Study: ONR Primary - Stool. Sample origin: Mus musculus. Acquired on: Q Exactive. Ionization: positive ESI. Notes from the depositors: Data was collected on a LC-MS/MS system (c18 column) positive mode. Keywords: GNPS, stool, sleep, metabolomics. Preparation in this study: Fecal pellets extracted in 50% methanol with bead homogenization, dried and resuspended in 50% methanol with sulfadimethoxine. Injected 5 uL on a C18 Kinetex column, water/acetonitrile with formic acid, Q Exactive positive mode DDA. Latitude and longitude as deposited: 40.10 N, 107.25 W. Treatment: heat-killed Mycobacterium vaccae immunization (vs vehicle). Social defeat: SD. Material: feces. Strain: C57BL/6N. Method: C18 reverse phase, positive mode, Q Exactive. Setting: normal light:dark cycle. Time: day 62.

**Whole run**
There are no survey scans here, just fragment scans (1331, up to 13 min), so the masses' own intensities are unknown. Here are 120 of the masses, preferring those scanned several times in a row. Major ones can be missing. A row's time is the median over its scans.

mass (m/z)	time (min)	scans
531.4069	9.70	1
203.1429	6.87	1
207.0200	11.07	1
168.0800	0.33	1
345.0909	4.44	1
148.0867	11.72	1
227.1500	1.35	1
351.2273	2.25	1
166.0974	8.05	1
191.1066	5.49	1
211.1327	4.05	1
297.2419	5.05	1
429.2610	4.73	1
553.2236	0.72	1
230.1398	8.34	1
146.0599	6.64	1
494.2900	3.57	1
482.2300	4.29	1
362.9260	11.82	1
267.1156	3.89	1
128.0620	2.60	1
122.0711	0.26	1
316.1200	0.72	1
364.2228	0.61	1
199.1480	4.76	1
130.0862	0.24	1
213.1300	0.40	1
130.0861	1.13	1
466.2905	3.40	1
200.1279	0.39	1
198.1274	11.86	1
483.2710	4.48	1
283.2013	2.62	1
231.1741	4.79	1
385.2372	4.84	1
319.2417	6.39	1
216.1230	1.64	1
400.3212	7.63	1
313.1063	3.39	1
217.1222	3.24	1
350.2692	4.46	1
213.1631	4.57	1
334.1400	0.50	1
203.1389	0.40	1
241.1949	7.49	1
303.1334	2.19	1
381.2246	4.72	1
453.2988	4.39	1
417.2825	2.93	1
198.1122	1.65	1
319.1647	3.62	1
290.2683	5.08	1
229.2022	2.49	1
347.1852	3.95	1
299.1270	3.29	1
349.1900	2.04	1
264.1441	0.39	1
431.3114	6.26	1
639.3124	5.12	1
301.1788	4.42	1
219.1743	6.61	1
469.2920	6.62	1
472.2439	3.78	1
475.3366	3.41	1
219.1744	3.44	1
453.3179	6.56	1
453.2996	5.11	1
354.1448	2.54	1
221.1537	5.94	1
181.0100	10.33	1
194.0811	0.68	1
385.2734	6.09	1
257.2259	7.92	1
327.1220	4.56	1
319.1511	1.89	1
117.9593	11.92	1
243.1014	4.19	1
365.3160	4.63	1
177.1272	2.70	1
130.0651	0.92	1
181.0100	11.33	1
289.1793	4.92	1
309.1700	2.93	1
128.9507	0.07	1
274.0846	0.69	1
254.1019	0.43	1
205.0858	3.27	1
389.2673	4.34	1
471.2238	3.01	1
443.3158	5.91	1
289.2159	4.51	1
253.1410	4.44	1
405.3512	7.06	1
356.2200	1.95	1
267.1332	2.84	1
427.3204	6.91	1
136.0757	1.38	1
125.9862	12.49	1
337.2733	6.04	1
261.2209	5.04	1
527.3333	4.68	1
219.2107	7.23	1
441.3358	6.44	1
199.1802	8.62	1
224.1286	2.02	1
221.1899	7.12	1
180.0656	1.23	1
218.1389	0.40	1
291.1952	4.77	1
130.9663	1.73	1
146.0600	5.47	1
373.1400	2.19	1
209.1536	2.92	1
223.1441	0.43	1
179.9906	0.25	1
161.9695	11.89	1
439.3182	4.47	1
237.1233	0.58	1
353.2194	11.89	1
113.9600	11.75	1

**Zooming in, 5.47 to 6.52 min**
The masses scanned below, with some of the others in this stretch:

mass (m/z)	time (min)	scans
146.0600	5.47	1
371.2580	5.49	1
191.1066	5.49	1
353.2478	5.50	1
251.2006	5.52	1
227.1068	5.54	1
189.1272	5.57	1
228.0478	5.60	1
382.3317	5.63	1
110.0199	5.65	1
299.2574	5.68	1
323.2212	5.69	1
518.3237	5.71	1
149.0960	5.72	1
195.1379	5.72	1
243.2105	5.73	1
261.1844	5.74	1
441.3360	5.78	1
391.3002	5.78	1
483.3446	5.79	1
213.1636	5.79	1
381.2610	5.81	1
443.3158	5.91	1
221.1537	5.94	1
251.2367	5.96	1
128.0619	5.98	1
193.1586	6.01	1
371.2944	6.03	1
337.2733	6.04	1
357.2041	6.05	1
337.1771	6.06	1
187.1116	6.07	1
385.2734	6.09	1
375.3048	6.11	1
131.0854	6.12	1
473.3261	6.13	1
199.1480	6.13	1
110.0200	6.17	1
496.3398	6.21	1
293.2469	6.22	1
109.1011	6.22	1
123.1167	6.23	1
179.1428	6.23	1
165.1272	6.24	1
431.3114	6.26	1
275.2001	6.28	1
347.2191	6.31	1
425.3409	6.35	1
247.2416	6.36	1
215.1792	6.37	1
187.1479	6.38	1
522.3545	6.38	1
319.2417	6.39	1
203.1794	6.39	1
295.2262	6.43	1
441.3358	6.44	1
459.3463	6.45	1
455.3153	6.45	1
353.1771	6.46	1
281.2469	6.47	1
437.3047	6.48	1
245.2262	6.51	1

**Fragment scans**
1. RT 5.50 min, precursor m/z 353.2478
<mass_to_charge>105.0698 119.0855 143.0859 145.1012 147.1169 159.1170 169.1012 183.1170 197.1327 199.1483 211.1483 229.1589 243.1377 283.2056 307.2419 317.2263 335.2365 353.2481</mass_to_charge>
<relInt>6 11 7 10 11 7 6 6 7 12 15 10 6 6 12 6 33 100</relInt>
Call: The ion is C24H33O2+.
Peaks:
  m/z 105.0698 C8H9+
  m/z 119.0855 C9H11+
  m/z 143.0859 C11H11+
  m/z 145.1012 C11H13+
  m/z 147.1169 C11H15+
  m/z 159.1170 C12H15+
  m/z 169.1012 C13H13+
  m/z 183.1170 C14H15+
  m/z 197.1327 C15H17+
  m/z 199.1483 C15H19+
  m/z 211.1483 C16H19+
  m/z 229.1589 C16H21O+
  m/z 243.1377 C16H19O2+
  m/z 283.2056 C20H27O+ (C4H6O lost)
  m/z 307.2419 C23H31+ (CH2O2 lost)
  m/z 317.2263 C24H29+ (2 H2O lost)
  m/z 335.2365 C24H31O+ (H2O lost)
  m/z 353.2481 C24H33O2+ precursor

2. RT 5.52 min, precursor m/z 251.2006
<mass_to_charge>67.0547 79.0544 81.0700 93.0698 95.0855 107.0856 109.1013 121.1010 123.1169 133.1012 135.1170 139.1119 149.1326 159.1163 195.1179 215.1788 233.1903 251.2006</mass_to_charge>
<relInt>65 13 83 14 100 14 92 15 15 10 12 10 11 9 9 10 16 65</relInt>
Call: The ion is C16H27O2+.
Peaks:
  m/z 67.0547 C5H7+
  m/z 79.0544 C6H7+
  m/z 81.0700 C6H9+
  m/z 93.0698 C7H9+
  m/z 95.0855 C7H11+
  m/z 107.0856 C8H11+
  m/z 109.1013 C8H13+
  m/z 121.1010 C9H13+
  m/z 123.1169 C9H15+
  m/z 133.1012 C10H13+
  m/z 135.1170 C10H15+
  m/z 139.1119 C9H15O+
  m/z 149.1326 C11H17+
  m/z 215.1788 C16H23+ (2 H2O lost)
  m/z 233.1903 C16H25O+ (H2O lost)
  m/z 251.2006 C16H27O2+ precursor

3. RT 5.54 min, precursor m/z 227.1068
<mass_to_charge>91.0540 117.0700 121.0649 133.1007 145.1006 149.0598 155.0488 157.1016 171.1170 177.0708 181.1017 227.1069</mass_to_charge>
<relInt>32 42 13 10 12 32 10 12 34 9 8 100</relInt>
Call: The ion is C15H15O2+.
Peaks:
  m/z 91.0540 C7H7+
  m/z 117.0700 C9H9+
  m/z 121.0649 C8H9O+
  m/z 145.1006 C11H13+ (C4H2O2 lost)
  m/z 149.0598 C9H9O2+ (C6H6 lost)
  m/z 155.0488 C11H7O+ (C4H8O lost)
  m/z 157.1016 C12H13+ (C3H2O2 lost)
  m/z 171.1170 C13H15+ (C2O2 lost)
  m/z 177.0708 C14H9+
  m/z 181.1017 C14H13+ (CH2O2 lost)
  m/z 227.1069 C15H15O2+ precursor

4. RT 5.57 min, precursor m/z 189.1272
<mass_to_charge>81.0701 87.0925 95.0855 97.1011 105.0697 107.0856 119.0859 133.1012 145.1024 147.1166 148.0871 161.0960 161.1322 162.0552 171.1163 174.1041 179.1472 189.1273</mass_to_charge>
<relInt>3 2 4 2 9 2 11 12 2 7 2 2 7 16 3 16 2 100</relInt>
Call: The ion is C13H17O+.
Peaks:
  m/z 81.0701 C6H9+
  m/z 95.0855 C7H11+ (C6H6O lost)
  m/z 97.1011 C7H13+ (C6H4O lost)
  m/z 105.0697 C8H9+ (C5H8O lost)
  m/z 107.0856 C8H11+ (C5H6O lost)
  m/z 119.0859 C9H11+ (C4H6O lost)
  m/z 133.1012 C10H13+ (C3H4O lost)
  m/z 147.1166 C11H15+ (C2H2O lost)
  m/z 161.0960 C11H13O+ (C2H4 lost)
  m/z 161.1322 C12H17+ (CO lost)
  m/z 171.1163 C13H15+ (H2O lost)
  m/z 174.1041 C12H14O+•
  m/z 189.1273 C13H17O+ precursor

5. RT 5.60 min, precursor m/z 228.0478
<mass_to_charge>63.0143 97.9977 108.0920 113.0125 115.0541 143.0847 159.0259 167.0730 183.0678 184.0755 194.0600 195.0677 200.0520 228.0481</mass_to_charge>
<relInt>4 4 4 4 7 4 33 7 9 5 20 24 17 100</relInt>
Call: The ion is C13H10NOS+.
Peaks:
  m/z 115.0541 C9H7+
  m/z 159.0259 C10H7S+ (C3H3NO lost)
  m/z 167.0730 C12H9N+•
  m/z 183.0678 C12H9NO+•
  m/z 184.0755 C12H10NO+ (CS lost)
  m/z 194.0600 C13H8NO+ (H2S lost)
  m/z 195.0677 C13H9NO+•
  m/z 200.0520 C12H10NS+ (CO lost)
  m/z 228.0481 C13H10NOS+ precursor

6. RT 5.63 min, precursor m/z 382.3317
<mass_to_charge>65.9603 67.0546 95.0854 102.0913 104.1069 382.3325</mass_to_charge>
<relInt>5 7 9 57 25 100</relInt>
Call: The ion is C23H44NO3+.
Peaks:
  m/z 67.0546 C5H7+
  m/z 95.0854 C7H11+
  m/z 102.0913 C5H12NO+
  m/z 104.1069 C5H14NO+
  m/z 382.3325 C23H44NO3+ precursor

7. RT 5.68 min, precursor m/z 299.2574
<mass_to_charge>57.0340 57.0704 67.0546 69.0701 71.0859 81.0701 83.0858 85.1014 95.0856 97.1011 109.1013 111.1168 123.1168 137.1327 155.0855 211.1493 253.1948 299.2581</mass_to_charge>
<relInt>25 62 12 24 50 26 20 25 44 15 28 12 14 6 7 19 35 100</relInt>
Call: The ion is C18H35O3+. Likely class: Glycerolipids.
Peaks:
  m/z 57.0340 C3H5O+
  m/z 57.0704 C4H9+
  m/z 67.0546 C5H7+
  m/z 69.0701 C5H9+
  m/z 71.0859 C5H11+
  m/z 81.0701 C6H9+
  m/z 83.0858 C6H11+
  m/z 85.1014 C6H13+
  m/z 95.0856 C7H11+
  m/z 97.1011 C7H13+
  m/z 109.1013 C8H13+
  m/z 111.1168 C8H15+
  m/z 123.1168 C9H15+
  m/z 137.1327 C10H17+
  m/z 299.2581 C18H35O3+ precursor

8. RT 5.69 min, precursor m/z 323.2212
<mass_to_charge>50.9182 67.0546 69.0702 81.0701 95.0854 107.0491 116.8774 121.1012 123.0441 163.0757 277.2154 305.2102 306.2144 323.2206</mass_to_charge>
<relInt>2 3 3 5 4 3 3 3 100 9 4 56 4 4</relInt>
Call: C19H31O4+; most likely C19H30O4 as [M+H]+. No structure assigned.
Peaks:
  m/z 81.0701 C6H9+
  m/z 123.0441 C7H7O2+
  m/z 163.0757 C10H11O2+
  m/z 305.2102 C19H29O3+ (H2O lost)
  m/z 323.2206 C19H31O4+ precursor
Chance of each structure for C19H30O4 [M+H]+:
  17% O=C(O)CCCCCCCCCCCCc1cc(O)cc(O)c1 (in silico)
  83% none of these

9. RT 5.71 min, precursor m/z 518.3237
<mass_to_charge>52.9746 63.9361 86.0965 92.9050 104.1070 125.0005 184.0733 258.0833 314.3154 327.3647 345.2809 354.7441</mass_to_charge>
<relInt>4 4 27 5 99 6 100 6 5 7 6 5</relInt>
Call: lysophosphatidylcholine; LPC 18:3; C26H48NO7P; [M+H]+.
Peaks:
  m/z 86.0965 C5H12N+
  m/z 104.1070 C5H14NO+
  m/z 125.0005 C2H6O4P+
  m/z 184.0733 C5H15NO4P+

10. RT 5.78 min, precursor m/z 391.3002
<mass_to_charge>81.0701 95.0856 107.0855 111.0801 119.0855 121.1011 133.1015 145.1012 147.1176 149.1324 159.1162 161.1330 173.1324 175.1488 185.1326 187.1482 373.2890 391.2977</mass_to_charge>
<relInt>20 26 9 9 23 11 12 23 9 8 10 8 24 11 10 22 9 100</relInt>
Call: Ion formula probably C28H39O+. This scan alone may not settle the call.
Peaks:
  m/z 81.0701 C6H9+
  m/z 95.0856 C7H11+
  m/z 107.0855 C8H11+
  m/z 111.0801 C7H11O+
  m/z 119.0855 C9H11+
  m/z 121.1011 C9H13+
  m/z 133.1015 C10H13+
  m/z 145.1012 C11H13+
  m/z 147.1176 C11H15+
  m/z 149.1324 C11H17+
  m/z 159.1162 C12H15+
  m/z 161.1330 C12H17+
  m/z 173.1324 C13H17+
  m/z 175.1488 C13H19+
  m/z 185.1326 C14H17+
  m/z 187.1482 C14H19+
  m/z 373.2890 C28H37+ (H2O lost)
  m/z 391.2977 C28H39O+ precursor

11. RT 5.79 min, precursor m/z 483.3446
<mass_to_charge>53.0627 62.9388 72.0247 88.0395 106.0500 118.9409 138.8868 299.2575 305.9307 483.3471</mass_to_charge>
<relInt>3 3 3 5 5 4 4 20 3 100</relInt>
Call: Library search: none. Formula: undetermined. By mass alone: 106.0500 C3H8NO3+, 88.0395 C3H6NO2+.

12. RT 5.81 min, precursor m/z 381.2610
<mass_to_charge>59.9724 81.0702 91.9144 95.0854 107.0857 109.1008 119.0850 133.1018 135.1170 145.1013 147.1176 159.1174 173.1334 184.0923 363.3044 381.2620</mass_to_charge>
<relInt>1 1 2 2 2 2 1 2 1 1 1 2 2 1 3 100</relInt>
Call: Ion formula probably C20H38NaO5+. This scan alone may not settle the call.
Peaks:
  m/z 81.0702 C6H9+
  m/z 95.0854 C7H11+
  m/z 107.0857 C8H11+
  m/z 109.1008 C8H13+
  m/z 119.0850 C9H11+
  m/z 133.1018 C10H13+
  m/z 135.1170 C10H15+
  m/z 145.1013 C11H13+
  m/z 147.1176 C11H15+
  m/z 159.1174 C12H15+
  m/z 173.1334 C13H17+
  m/z 381.2620 C20H38NaO5+ precursor

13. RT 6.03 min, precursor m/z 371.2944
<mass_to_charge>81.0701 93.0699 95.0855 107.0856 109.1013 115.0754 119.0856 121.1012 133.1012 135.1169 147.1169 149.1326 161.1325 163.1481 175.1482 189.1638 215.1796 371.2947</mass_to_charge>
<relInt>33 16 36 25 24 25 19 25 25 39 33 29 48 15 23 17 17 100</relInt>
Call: [M+H-2H2O]+ of C25H42O4; probably Methyl Deoxycholate, COC(=O)CCC(C)C1CCC2C3CCC4CC(O)CCC4(C)C3CC(O)C12C or a near isomer.
Peaks:
  m/z 81.0701 C6H9+
  m/z 93.0699 C7H9+
  m/z 95.0855 C7H11+
  m/z 107.0856 C8H11+
  m/z 109.1013 C8H13+
  m/z 115.0754 C6H11O2+
  m/z 119.0856 C9H11+
  m/z 121.1012 C9H13+
  m/z 133.1012 C10H13+
  m/z 135.1169 C10H15+
  m/z 147.1169 C11H15+
  m/z 149.1326 C11H17+
  m/z 161.1325 C12H17+
  m/z 163.1481 C12H19+
  m/z 175.1482 C13H19+
  m/z 189.1638 C14H21+
  m/z 215.1796 C16H23+
  m/z 371.2947 C25H39O2+ precursor
Chance of each structure:
  24% Methyl Deoxycholate, COC(=O)CCC(C)C1CCC2C3CCC4CC(O)CCC4(C)C3CC(O)C12C as [M+H-2H2O]+
  6% COC(=O)CCC(C)C1CCC2C3C(O)CC4CC(O)CCC4(C)C3CCC12C as [M+H-2H2O]+
  5% COC(=O)CCC(C)C1CCC2C3CCC4C=CCCC4(C)C3CC(O)C12C as [M+H-H2O]+
  5% COC(=O)CCC(C)C1CCC2C3CCC4CC(O)CCC4(C)C3C(O)CC12C as [M+H-2H2O]+
  3% CC(CCC(=O)O)C1(C)CCC2C3C(O)CC4CC(O)CCC4(C)C3CCC21C as [M+H-2H2O]+
  57% none of these

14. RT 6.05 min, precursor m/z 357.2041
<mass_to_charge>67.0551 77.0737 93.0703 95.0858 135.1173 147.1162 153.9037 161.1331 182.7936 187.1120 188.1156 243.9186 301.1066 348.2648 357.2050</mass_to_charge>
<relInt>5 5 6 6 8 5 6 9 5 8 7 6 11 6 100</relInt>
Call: Ion formula probably C20H30NaO4+. This scan alone may not settle the call.
Peaks:
  m/z 67.0551 C5H7+
  m/z 93.0703 C7H9+
  m/z 95.0858 C7H11+
  m/z 135.1173 C10H15+
  m/z 147.1162 C11H15+
  m/z 161.1331 C12H17+
  m/z 187.1120 C13H15O+
  m/z 357.2050 C20H30NaO4+ precursor

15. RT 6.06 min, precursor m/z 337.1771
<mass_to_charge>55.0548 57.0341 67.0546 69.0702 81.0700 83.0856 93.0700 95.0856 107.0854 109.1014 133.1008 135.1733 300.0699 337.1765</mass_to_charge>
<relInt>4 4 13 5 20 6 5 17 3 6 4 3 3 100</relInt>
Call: Ion formula probably C20H26NaO3+. This scan alone may not settle the call.
Peaks:
  m/z 55.0548 C4H7+
  m/z 57.0341 C3H5O+
  m/z 67.0546 C5H7+
  m/z 69.0702 C5H9+
  m/z 81.0700 C6H9+
  m/z 83.0856 C6H11+
  m/z 93.0700 C7H9+
  m/z 95.0856 C7H11+
  m/z 107.0854 C8H11+
  m/z 109.1014 C8H13+
  m/z 133.1008 C10H13+
  m/z 337.1765 C20H26NaO3+ precursor

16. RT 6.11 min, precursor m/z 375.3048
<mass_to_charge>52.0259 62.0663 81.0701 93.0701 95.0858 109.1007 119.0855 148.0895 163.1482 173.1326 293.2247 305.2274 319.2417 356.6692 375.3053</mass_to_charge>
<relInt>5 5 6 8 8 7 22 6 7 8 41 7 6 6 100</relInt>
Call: The ion is C28H39+. This scan alone may not settle the call.
Peaks:
  m/z 81.0701 C6H9+
  m/z 93.0701 C7H9+
  m/z 95.0858 C7H11+
  m/z 109.1007 C8H13+
  m/z 119.0855 C9H11+
  m/z 163.1482 C12H19+
  m/z 173.1326 C13H17+
  m/z 305.2274 C23H29+ (C5H10 lost)
  m/z 319.2417 C24H31+ (C4H8 lost)
  m/z 375.3053 C28H39+ precursor

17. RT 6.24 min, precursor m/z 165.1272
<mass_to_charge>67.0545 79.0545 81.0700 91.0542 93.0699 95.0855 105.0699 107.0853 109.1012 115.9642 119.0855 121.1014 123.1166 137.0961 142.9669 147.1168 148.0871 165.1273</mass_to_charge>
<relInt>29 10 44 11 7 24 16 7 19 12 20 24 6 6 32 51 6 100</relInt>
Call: The ion is C11H17O+.
Peaks:
  m/z 67.0545 C5H7+ (C6H10O lost)
  m/z 79.0545 C6H7+ (C5H10O lost)
  m/z 81.0700 C6H9+ (C5H8O lost)
  m/z 91.0542 C7H7+ (C4H10O lost)
  m/z 93.0699 C7H9+ (C4H8O lost)
  m/z 95.0855 C7H11+ (C4H6O lost)
  m/z 105.0699 C8H9+ (C3H8O lost)
  m/z 107.0853 C8H11+ (C3H6O lost)
  m/z 109.1012 C8H13+ (C3H4O lost)
  m/z 119.0855 C9H11+ (C2H6O lost)
  m/z 121.1014 C9H13+ (C2H4O lost)
  m/z 123.1166 C9H15+ (C2H2O lost)
  m/z 137.0961 C9H13O+ (C2H4 lost)
  m/z 147.1168 C11H15+ (H2O lost)
  m/z 165.1273 C11H17O+ precursor

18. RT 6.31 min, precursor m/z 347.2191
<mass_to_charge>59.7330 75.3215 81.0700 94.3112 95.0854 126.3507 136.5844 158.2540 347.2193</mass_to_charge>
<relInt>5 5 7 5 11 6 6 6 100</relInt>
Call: The ion is C19H32NaO4+. This ion alone may not settle the call.

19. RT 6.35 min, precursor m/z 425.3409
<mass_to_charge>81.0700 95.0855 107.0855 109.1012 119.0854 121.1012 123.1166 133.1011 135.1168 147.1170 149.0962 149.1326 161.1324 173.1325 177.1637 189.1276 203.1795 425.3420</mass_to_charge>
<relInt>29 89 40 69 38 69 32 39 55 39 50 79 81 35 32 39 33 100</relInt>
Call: The ion is C29H45O2+.
Peaks:
  m/z 81.0700 C6H9+
  m/z 95.0855 C7H11+
  m/z 107.0855 C8H11+
  m/z 109.1012 C8H13+
  m/z 119.0854 C9H11+
  m/z 121.1012 C9H13+
  m/z 123.1166 C9H15+
  m/z 133.1011 C10H13+
  m/z 135.1168 C10H15+
  m/z 147.1170 C11H15+
  m/z 149.0962 C10H13O+
  m/z 149.1326 C11H17+
  m/z 161.1324 C12H17+
  m/z 173.1325 C13H17+
  m/z 177.1637 C13H21+
  m/z 189.1276 C13H17O+
  m/z 203.1795 C15H23+
  m/z 425.3420 C29H45O2+ precursor

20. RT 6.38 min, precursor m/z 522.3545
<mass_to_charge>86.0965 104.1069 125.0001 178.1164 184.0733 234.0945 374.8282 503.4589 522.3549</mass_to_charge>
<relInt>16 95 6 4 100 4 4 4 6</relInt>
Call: LPC 18:1, C26H52NO7P, [M+H]+; lysophosphatidylcholine by its class-specific fragments. The chain is known only by its carbons and double bonds.
Peaks:
  m/z 86.0965 C5H12N+
  m/z 104.1069 C5H14NO+
  m/z 125.0001 C2H6O4P+
  m/z 184.0733 C5H15NO4P+
  m/z 522.3549 C26H53NO7P+ precursor

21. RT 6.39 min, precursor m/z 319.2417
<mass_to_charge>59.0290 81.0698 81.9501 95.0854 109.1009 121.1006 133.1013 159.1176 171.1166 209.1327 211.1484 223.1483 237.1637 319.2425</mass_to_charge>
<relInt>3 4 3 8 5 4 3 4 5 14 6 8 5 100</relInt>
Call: Ion formula probably C24H31+. This ion alone may not settle the call.
Peaks:
  m/z 81.0698 C6H9+
  m/z 95.0854 C7H11+
  m/z 109.1009 C8H13+
  m/z 121.1006 C9H13+
  m/z 133.1013 C10H13+
  m/z 159.1176 C12H15+
  m/z 171.1166 C13H15+
  m/z 209.1327 C16H17+
  m/z 211.1484 C16H19+
  m/z 223.1483 C17H19+ (C7H12 lost)
  m/z 237.1637 C18H21+ (C6H10 lost)
  m/z 319.2425 C24H31+ precursor

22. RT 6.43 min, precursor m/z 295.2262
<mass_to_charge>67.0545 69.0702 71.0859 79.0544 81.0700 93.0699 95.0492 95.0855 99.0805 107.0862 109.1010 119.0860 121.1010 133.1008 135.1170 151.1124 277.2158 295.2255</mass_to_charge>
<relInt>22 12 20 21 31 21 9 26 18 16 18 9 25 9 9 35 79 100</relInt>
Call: The ion is C18H31O3+.
Peaks:
  m/z 67.0545 C5H7+
  m/z 69.0702 C5H9+
  m/z 71.0859 C5H11+
  m/z 79.0544 C6H7+
  m/z 81.0700 C6H9+
  m/z 93.0699 C7H9+
  m/z 95.0492 C6H7O+
  m/z 95.0855 C7H11+
  m/z 99.0805 C6H11O+
  m/z 107.0862 C8H11+
  m/z 109.1010 C8H13+
  m/z 119.0860 C9H11+
  m/z 121.1010 C9H13+
  m/z 133.1008 C10H13+
  m/z 135.1170 C10H15+
  m/z 151.1124 C10H15O+
  m/z 277.2158 C18H29O2+ (H2O lost)
  m/z 295.2255 C18H31O3+ precursor

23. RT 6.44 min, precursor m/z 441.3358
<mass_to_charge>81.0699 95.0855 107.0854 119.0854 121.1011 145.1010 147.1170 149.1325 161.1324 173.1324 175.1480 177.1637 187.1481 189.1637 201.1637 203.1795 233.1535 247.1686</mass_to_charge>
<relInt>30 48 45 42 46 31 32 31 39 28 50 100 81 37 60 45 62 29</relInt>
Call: The ion is C29H45O3+.
Peaks:
  m/z 81.0699 C6H9+
  m/z 95.0855 C7H11+
  m/z 107.0854 C8H11+
  m/z 119.0854 C9H11+
  m/z 121.1011 C9H13+
  m/z 145.1010 C11H13+
  m/z 147.1170 C11H15+
  m/z 149.1325 C11H17+
  m/z 161.1324 C12H17+
  m/z 173.1324 C13H17+
  m/z 175.1480 C13H19+
  m/z 177.1637 C13H21+
  m/z 187.1481 C14H19+
  m/z 189.1637 C14H21+
  m/z 201.1637 C15H21+
  m/z 203.1795 C15H23+
  m/z 233.1535 C15H21O2+
  m/z 247.1686 C16H23O2+

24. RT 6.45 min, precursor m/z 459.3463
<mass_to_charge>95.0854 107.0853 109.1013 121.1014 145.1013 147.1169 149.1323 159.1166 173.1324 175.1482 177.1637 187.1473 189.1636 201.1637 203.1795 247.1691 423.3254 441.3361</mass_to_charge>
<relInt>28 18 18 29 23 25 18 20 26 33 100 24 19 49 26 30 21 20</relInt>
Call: C29H47O4+; most likely C29H46O4 as [M+H]+. No structure assigned.
Peaks:
  m/z 95.0854 C7H11+
  m/z 107.0853 C8H11+
  m/z 109.1013 C8H13+
  m/z 121.1014 C9H13+
  m/z 145.1013 C11H13+
  m/z 147.1169 C11H15+
  m/z 149.1323 C11H17+
  m/z 159.1166 C12H15+
  m/z 173.1324 C13H17+
  m/z 175.1482 C13H19+
  m/z 177.1637 C13H21+
  m/z 187.1473 C14H19+
  m/z 189.1636 C14H21+
  m/z 201.1637 C15H21+
  m/z 203.1795 C15H23+
  m/z 247.1691 C16H23O2+
  m/z 423.3254 C29H43O2+ (2 H2O lost)
  m/z 441.3361 C29H45O3+ (H2O lost)

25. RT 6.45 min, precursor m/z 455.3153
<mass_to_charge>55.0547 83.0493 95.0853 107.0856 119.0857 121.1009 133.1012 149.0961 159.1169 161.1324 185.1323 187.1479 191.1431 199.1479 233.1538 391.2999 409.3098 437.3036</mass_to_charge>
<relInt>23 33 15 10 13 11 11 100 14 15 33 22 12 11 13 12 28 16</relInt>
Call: C29H43O4+; most likely C29H42O4 as [M+H]+. No structure assigned.
Peaks:
  m/z 55.0547 C4H7+
  m/z 83.0493 C5H7O+
  m/z 95.0853 C7H11+
  m/z 107.0856 C8H11+
  m/z 119.0857 C9H11+
  m/z 121.1009 C9H13+
  m/z 133.1012 C10H13+
  m/z 149.0961 C10H13O+
  m/z 159.1169 C12H15+
  m/z 161.1324 C12H17+
  m/z 185.1323 C14H17+
  m/z 187.1479 C14H19+
  m/z 191.1431 C13H19O+
  m/z 199.1479 C15H19+
  m/z 233.1538 C15H21O2+
  m/z 391.2999 C28H39O+ (CH2O2 + H2O lost)
  m/z 409.3098 C28H41O2+ (CH2O2 lost)
  m/z 437.3036 C29H41O3+ (H2O lost)

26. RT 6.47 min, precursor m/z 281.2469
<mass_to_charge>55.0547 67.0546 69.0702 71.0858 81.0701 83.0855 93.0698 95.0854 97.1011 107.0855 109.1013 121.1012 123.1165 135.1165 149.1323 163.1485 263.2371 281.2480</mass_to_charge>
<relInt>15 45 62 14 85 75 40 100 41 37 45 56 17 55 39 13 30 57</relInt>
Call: The ion is C18H33O2+. Likely class: Fatty Acyls.
Peaks:
  m/z 55.0547 C4H7+
  m/z 67.0546 C5H7+
  m/z 69.0702 C5H9+
  m/z 71.0858 C5H11+
  m/z 81.0701 C6H9+
  m/z 83.0855 C6H11+
  m/z 93.0698 C7H9+
  m/z 95.0854 C7H11+
  m/z 97.1011 C7H13+
  m/z 107.0855 C8H11+
  m/z 109.1013 C8H13+
  m/z 121.1012 C9H13+
  m/z 123.1165 C9H15+
  m/z 135.1165 C10H15+
  m/z 149.1323 C11H17+
  m/z 163.1485 C12H19+
  m/z 263.2371 C18H31O+ (H2O lost)
  m/z 281.2480 C18H33O2+ precursor

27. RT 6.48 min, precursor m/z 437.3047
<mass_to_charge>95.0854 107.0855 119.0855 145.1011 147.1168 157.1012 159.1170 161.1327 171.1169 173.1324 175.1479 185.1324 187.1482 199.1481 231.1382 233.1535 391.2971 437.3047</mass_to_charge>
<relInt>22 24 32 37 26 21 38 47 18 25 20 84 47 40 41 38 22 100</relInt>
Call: Appears at about the same time as scan 25, and the two masses fit one molecule, C29H42O4, as [M+H]+ there and [M+H-H2O]+ here. So this ion is probably C29H41O3+.
Peaks:
  m/z 95.0854 C7H11+
  m/z 107.0855 C8H11+
  m/z 119.0855 C9H11+
  m/z 145.1011 C11H13+
  m/z 147.1168 C11H15+
  m/z 157.1012 C12H13+
  m/z 159.1170 C12H15+
  m/z 161.1327 C12H17+
  m/z 171.1169 C13H15+
  m/z 173.1324 C13H17+
  m/z 175.1479 C13H19+
  m/z 185.1324 C14H17+
  m/z 187.1482 C14H19+
  m/z 199.1481 C15H19+
  m/z 231.1382 C15H19O2+
  m/z 233.1535 C15H21O2+
  m/z 437.3047 C29H41O3+ precursor

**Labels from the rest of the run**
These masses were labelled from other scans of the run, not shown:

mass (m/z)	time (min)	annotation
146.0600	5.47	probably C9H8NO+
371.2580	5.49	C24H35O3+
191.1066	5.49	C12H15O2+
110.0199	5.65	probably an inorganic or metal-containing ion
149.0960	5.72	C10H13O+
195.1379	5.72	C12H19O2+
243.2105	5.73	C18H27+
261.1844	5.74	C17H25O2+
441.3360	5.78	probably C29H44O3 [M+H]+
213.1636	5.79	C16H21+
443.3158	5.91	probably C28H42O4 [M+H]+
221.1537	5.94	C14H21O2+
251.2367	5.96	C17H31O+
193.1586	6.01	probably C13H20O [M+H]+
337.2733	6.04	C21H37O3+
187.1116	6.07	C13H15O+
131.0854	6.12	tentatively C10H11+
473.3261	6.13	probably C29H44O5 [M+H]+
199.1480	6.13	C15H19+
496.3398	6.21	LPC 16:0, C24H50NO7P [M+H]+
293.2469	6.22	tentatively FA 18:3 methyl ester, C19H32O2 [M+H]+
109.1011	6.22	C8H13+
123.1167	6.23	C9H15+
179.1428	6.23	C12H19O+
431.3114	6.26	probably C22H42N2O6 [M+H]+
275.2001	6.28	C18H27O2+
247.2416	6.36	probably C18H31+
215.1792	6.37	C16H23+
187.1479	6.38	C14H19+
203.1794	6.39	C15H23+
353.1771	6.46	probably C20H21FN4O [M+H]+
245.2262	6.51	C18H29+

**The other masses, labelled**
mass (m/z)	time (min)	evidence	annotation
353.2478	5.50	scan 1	C24H33O2+
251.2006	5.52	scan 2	C16H27O2+
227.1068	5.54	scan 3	C15H15O2+
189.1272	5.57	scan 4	C13H17O+
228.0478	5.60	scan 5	C13H10NOS+
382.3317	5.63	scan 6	C23H44NO3+
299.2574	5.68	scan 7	C18H35O3+
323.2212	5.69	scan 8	probably C19H30O4 [M+H]+
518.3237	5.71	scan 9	LPC 18:3, C26H48NO7P [M+H]+
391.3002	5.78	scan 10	tentatively C28H39O+
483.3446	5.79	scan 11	no label
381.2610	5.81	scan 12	tentatively C20H38NaO5+
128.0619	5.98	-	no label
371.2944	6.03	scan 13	likely Methyl Deoxycholate or an isomer, C25H42O4 [M+H-2H2O]+
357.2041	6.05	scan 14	tentatively C20H30NaO4+
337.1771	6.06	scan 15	tentatively C20H26NaO3+
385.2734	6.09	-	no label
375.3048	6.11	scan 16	probably C28H39+
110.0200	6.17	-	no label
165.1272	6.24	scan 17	C11H17O+
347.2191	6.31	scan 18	probably C19H32NaO4+
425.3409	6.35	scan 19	C29H45O2+
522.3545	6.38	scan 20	LPC 18:1, C26H52NO7P [M+H]+
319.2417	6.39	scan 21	tentatively C24H31+
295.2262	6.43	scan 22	C18H31O3+
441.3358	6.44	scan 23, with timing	probably [M+H-H2O]+ of the molecule that gives 459.3463 (C29H46O4)
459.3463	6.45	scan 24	probably C29H46O4 [M+H]+
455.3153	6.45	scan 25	probably C29H42O4 [M+H]+
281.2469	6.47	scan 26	C18H33O2+
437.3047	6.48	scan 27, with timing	probably [M+H-H2O]+ of the molecule that gives 455.3153 (C29H42O4)

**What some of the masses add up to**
- At 6.45 min, 2 masses probably come from one molecule, C29H46O4: 459.3463 [M+H]+ and 441.3358 [M+H-H2O]+.
- At 6.45 min, 2 masses probably come from one molecule, C29H42O4: 455.3153 [M+H]+ and 437.3047 [M+H-H2O]+.